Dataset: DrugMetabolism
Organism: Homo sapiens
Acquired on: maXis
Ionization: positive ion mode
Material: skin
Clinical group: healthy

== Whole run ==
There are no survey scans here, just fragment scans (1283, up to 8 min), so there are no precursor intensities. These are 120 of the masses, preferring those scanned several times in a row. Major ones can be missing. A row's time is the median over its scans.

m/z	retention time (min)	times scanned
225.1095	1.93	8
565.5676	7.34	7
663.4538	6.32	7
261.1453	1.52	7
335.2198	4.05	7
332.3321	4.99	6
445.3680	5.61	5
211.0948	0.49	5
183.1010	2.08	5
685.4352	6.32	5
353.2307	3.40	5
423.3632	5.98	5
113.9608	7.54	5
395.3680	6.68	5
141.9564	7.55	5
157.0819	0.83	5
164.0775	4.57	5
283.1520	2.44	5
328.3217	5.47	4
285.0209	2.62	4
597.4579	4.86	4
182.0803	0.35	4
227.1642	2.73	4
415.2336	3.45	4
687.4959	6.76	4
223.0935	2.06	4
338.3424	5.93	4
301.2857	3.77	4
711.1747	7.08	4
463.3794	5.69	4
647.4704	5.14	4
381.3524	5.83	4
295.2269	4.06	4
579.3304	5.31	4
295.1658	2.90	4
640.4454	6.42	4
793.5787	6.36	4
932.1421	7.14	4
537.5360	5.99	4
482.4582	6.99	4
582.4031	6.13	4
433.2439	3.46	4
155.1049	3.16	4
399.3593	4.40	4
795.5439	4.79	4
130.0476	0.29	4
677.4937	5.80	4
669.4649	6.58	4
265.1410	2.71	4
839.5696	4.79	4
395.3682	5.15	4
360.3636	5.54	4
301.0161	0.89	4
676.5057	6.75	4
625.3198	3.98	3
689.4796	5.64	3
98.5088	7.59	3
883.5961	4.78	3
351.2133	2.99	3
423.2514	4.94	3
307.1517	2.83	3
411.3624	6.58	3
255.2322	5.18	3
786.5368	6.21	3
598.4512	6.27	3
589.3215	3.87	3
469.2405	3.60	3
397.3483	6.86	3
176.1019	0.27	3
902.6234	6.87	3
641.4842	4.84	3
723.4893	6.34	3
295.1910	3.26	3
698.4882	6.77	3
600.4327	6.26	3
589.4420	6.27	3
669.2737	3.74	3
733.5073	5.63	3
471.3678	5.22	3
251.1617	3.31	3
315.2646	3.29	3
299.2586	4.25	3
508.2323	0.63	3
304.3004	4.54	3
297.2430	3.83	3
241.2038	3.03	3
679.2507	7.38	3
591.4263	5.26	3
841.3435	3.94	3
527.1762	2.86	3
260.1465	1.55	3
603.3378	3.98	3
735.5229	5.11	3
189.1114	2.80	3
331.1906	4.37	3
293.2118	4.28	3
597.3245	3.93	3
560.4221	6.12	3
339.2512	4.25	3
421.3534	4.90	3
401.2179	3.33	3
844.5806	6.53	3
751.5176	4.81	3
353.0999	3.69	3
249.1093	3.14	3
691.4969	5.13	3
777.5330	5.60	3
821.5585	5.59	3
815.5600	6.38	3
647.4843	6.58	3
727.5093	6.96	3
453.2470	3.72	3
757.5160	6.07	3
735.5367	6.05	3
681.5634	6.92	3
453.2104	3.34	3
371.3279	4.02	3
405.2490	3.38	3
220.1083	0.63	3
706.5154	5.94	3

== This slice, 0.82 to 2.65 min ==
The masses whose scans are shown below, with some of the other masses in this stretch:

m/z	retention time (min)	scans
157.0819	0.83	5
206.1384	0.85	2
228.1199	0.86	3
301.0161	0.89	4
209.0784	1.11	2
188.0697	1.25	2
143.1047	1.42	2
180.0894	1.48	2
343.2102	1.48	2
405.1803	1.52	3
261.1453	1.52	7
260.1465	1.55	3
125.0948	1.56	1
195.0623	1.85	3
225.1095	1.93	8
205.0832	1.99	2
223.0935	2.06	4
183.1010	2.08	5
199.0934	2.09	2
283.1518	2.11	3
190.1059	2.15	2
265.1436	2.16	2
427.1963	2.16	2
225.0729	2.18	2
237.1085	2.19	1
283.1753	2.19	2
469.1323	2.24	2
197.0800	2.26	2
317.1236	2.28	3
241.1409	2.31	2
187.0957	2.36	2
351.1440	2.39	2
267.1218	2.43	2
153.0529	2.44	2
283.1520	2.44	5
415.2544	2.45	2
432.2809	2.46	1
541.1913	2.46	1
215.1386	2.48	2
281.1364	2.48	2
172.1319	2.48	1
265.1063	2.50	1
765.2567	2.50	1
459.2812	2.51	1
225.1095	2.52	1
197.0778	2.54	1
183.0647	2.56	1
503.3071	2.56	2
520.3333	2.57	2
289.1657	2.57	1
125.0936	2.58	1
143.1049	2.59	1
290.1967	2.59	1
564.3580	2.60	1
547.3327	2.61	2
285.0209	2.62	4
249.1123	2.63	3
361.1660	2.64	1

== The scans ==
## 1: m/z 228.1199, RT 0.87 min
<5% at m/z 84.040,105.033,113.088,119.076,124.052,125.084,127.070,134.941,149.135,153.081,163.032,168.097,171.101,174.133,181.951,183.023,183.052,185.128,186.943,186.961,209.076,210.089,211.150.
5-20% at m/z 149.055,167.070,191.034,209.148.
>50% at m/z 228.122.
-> Mass differences fit C2H4O2 to 168.097.

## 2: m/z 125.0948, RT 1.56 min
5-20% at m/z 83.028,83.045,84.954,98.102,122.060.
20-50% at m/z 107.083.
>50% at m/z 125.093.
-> Tentative composition C6H14NaO+. This scan alone may not settle the call.

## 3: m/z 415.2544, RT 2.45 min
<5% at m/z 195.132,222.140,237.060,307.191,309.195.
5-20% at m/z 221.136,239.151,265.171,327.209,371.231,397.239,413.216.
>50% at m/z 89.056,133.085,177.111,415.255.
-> Likely Nonaethylene glycol, OCCOCCOCCOCCOCCOCCOCCOCCOCCO (C18H38O10, [M+H]+). (p = 0.90). Class: Organooxygen compounds. This scan alone may not settle the call.
Ranked candidates for C18H38O10 [M+H]+:
  Nonaethylene glycol, OCCOCCOCCOCCOCCOCCOCCOCCOCCO (90%)
  not listed (10%)
Peaks:
  133.085: C6H13O3+
  177.111: C8H17O4+
  221.136: C10H21O5+
  397.239: C18H37O9+ (loss of H2O)
  415.255: C18H39O10+ (precursor)

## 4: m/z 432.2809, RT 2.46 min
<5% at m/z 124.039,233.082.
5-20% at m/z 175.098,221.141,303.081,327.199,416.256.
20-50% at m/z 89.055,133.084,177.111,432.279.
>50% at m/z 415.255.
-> Appears at about the same time as scan 3, and together they fit one molecule, C18H38O10, as [M+H]+ there and [M+NH4]+ here. Likely Nonaethylene glycol, OCCOCCOCCOCCOCCOCCOCCOCCOCCO (C18H38O10, [M+NH4]+). (p = 0.83). Class: Organooxygen compounds.
Ranked candidates for C18H38O10 [M+NH4]+:
  Nonaethylene glycol, OCCOCCOCCOCCOCCOCCOCCOCCOCCO (83%)
  not listed (17%)
Peaks:
  133.084: C6H13O3+
  177.111: C8H17O4+
  327.199: C14H31O8+
  415.255: C18H39O10+ (loss of NH3)
  432.279: C18H42NO10+ (precursor)

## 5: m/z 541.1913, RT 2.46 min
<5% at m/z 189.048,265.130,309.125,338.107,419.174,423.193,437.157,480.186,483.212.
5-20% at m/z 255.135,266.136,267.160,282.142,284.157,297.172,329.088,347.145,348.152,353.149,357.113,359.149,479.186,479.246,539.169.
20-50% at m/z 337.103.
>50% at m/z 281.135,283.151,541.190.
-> Likely formula C23H34O13 ([M+Na]+, ion C23H34NaO13+). Another ion of the same compound would help confirm this. (p = 0.77).
Peaks:
  267.160: C15H23O4+
  329.088: C14H17O9+
  337.103: C20H17O5+
  419.174: C15H31O13+
  423.193: C20H32NaO8+
  437.157: C16H30NaO12+
  479.186: C22H32NaO10+ (loss of CH2O3)
  541.190: C23H34NaO13+ (precursor)

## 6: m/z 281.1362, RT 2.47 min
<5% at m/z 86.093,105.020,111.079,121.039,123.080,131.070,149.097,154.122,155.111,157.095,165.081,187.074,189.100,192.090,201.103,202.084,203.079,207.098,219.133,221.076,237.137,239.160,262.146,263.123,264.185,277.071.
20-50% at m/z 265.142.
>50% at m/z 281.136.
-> Tentative composition C15H21O5+. This scan alone may not settle the call.

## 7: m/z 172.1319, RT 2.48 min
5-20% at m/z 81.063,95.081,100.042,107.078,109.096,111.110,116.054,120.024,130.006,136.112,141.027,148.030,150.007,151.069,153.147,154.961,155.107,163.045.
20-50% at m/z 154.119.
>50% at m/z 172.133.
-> Tentative composition C9H18NO2+. Possibly formed in the source.

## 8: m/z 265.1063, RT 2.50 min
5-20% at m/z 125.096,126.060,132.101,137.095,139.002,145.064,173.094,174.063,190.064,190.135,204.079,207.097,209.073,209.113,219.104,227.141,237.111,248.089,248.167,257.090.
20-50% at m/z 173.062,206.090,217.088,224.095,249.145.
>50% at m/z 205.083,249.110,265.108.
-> Ion formula C14H17O5+; adduct and structure open. This scan alone may not settle the call.

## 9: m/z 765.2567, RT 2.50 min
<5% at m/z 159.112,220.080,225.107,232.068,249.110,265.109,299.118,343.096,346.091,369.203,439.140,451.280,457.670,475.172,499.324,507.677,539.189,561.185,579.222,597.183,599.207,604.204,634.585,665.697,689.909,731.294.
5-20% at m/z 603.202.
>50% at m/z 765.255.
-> Tentative composition C34H46NaO18+. (p = 0.86).
Ranked candidates for C34H46O18 [M+Na]+:
  Eleutheroside E, COc1cc(C2OCC3C(c4cc(OC)c(OC5OC(CO)C(O)C(O)C5O)c(OC)c4)OCC23)cc(OC)c1OC1OC(CO)C(O)C(O)C1O (20%)
  COc1cc(C2OCC3C(c4cc(OC)c(OC5OC(OC)C(O)C(O)C5O)c(OC)c4)OCC23)cc(OC)c1OC1OC(CO)C(O)C(O)C1O (3%)
  not listed (77%)
Peaks:
  225.107: C10H18NaO4+
  597.183: C27H33O15+
  603.202: C28H36NaO13+
  765.255: C34H46NaO18+ (precursor)

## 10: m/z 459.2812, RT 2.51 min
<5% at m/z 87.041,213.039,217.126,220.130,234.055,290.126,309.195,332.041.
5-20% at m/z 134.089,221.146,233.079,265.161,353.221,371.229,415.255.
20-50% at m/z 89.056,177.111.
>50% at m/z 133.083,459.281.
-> Ion formula C20H43O11+; adduct and structure open. This scan alone may not settle the call. Much of the strong signal is not assigned to this ion.

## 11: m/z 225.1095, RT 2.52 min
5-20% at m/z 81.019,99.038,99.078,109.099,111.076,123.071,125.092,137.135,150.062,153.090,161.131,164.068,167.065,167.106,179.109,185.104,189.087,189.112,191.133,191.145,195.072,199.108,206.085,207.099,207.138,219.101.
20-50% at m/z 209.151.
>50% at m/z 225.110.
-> Tentative composition C12H17O4+. This scan alone may not settle the call.

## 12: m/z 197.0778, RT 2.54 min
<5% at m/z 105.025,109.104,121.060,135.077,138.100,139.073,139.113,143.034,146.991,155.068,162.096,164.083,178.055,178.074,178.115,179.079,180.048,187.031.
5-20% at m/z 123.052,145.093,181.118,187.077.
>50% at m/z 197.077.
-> Tentative composition C8H14NaO4+. Another ion of the same compound would help confirm this.

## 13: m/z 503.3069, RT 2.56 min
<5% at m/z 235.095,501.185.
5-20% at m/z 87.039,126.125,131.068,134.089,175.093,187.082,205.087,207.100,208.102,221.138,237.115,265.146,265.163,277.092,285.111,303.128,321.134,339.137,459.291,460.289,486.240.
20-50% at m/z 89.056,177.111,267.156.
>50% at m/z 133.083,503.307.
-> Ion formula C22H47O12+; adduct and structure open. Much of the strong signal is not assigned to this ion.

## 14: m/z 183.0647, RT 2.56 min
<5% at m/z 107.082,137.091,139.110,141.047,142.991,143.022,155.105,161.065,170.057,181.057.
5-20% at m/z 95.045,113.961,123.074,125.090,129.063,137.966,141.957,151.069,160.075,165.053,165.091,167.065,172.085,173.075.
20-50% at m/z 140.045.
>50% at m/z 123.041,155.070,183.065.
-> Likely Syringaldehyde, COc1cc(C=O)cc(OC)c1O (C9H10O4, [M+H]+). (p = 0.77).
Ranked candidates for C9H10O4 [M+H]+:
  Syringaldehyde, COc1cc(C=O)cc(OC)c1O (77%)
  not listed (23%)
Peaks:
  155.070: C8H11O3+ (loss of CO)
  165.053: C9H9O3+ (loss of H2O)

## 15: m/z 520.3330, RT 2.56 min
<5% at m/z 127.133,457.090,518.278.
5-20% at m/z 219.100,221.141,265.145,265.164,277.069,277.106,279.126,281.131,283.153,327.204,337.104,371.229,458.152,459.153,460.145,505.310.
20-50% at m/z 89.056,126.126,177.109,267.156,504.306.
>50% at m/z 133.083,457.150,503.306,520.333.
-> Tentative composition C22H50NO12+.

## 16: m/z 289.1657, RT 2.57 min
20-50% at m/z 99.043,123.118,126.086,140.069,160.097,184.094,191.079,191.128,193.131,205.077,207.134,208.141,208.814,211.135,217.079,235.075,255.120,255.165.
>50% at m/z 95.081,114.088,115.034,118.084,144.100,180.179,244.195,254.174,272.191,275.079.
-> Tentative composition C14H25O6+. This scan alone may not settle the call. Much of the strong signal is not assigned to this ion.

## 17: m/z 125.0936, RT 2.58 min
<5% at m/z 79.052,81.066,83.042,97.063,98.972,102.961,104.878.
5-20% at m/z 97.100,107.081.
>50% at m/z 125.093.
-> Tentative composition C6H14NaO+.

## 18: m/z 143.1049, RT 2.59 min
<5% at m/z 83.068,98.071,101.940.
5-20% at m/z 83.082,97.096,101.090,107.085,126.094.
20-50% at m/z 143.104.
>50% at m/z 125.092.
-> Ion formula C8H15O2+; adduct and structure open. This scan alone may not settle the call.

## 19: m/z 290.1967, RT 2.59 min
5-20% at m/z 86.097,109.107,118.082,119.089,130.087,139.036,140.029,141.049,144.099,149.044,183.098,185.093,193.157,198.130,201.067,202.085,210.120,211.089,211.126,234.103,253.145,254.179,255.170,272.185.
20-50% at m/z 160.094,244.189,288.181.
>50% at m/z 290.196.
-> Mass differences fit H2O to 272.185, CH2O2 to 244.189. Fragments with one fitting formula: 86.097 C5H12N+. Commonly read as 86.097 (leucine or isoleucine immonium), though other structures fit.

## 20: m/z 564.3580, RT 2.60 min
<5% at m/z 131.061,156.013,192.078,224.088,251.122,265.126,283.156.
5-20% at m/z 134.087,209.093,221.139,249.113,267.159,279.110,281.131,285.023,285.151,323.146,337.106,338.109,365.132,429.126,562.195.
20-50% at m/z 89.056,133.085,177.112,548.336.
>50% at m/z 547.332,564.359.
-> Likely dodecaethylene glycol, OCCOCCOCCOCCOCCOCCOCCOCCOCCOCCOCCOCCO (C24H50O13, [M+NH4]+). (p = 0.83). Class: Organooxygen compounds.
Ranked candidates for C24H50O13 [M+NH4]+:
  dodecaethylene glycol, OCCOCCOCCOCCOCCOCCOCCOCCOCCOCCOCCOCCO (83%)
  not listed (17%)
Peaks:
  133.085: C6H13O3+
  156.013: C2H6NO7+
  177.112: C8H17O4+
  221.139: C10H21O5+
  249.113: C14H17O4+
  265.126: C11H21O7+
  267.159: C15H23O4+
  285.151: C11H25O8+
  547.332: C24H51O13+ (loss of NH3)
  564.359: C24H54NO13+ (precursor)

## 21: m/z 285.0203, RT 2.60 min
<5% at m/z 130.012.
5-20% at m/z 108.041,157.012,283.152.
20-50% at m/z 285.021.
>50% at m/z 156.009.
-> Likely Sulfachloropyridazine, Nc1ccc(S(=O)(=O)Nc2ccc(Cl)nn2)cc1 (C10H9ClN4O2S, [M+H]+). (p = 0.90). Class: Benzene and substituted derivatives.
Ranked candidates for C10H9ClN4O2S [M+H]+:
  Sulfachloropyridazine, Nc1ccc(S(=O)(=O)Nc2ccc(Cl)nn2)cc1 (90%)
  Sulfaclozine, Nc1ccc(S(=O)(=O)Nc2cncc(Cl)n2)cc1 (4%)
  not listed (6%)

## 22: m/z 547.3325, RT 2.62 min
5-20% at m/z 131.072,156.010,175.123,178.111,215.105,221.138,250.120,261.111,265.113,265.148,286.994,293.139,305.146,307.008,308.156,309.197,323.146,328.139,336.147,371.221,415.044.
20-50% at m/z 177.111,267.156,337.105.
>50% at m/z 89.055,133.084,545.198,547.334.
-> Appears at about the same time as scan 20, and the two masses fit one molecule, C24H50O13, as [M+NH4]+ there and [M+H]+ here. The ion is then C24H51O13+.

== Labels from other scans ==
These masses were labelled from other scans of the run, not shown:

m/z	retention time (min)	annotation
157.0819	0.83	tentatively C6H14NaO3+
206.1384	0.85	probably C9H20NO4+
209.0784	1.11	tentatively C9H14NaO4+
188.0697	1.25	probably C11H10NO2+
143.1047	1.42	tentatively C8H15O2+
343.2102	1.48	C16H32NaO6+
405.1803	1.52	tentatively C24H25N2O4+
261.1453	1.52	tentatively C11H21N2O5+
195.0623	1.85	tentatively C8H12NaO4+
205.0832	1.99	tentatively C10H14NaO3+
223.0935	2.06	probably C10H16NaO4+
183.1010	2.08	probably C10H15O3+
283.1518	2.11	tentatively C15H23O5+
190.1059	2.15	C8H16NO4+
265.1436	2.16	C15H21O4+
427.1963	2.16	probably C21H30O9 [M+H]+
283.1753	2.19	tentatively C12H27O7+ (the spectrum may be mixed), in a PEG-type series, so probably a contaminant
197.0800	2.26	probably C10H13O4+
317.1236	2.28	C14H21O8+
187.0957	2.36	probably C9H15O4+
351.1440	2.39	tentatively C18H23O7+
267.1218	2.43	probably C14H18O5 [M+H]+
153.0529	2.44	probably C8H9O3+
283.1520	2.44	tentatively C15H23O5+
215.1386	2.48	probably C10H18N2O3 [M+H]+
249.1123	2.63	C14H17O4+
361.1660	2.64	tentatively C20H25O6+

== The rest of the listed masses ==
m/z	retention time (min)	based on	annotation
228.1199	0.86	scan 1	unknown
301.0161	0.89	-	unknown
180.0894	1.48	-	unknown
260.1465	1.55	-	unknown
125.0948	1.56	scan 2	tentatively C6H14NaO+
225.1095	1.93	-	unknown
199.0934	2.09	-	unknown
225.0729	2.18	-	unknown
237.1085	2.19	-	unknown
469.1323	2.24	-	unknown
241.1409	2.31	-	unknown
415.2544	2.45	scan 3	likely Nonaethylene glycol, C18H38O10 [M+H]+, usually a lab contaminant
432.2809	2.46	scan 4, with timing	probably [M+NH4]+ of the molecule that gives 415.2544 (likely Nonaethylene glycol), usually a lab contaminant
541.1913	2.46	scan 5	probably C23H34O13 [M+Na]+
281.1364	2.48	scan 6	tentatively C15H21O5+
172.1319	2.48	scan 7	tentatively C9H18NO2+
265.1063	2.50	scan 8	probably C14H17O5+
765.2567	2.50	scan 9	tentatively C34H46NaO18+
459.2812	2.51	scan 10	probably C20H43O11+ (the spectrum may be mixed), in a PEG-type series, so probably a contaminant
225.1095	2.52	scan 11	tentatively C12H17O4+
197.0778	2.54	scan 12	tentatively C8H14NaO4+
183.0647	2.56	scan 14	likely Syringaldehyde, C9H10O4 [M+H]+
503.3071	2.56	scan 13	probably C22H47O12+ (the spectrum may be mixed), in a PEG-type series, so probably a contaminant
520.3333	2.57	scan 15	tentatively C22H50NO12+
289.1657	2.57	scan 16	tentatively C14H25O6+ (the spectrum may be mixed)
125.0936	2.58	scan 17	tentatively C6H14NaO+
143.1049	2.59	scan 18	probably C8H15O2+
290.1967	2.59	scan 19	unknown
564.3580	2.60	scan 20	likely dodecaethylene glycol, C24H50O13 [M+NH4]+, usually a lab contaminant
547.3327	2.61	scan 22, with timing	probably [M+H]+ of the molecule that gives 564.3580 (likely dodecaethylene glycol), usually a lab contaminant
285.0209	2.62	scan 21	likely Sulfachloropyridazine, C10H9ClN4O2S [M+H]+, often an added standard

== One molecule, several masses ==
- At 2.45 min, 2 masses probably come from one molecule, likely Nonaethylene glycol (C18H38O10), usually a lab contaminant: 415.2544 [M+H]+ and 432.2809 [M+NH4]+.
- At 2.60 min, 2 masses probably come from one molecule, likely dodecaethylene glycol (C24H50O13), usually a lab contaminant: 564.3580 [M+NH4]+ and 547.3327 [M+H]+.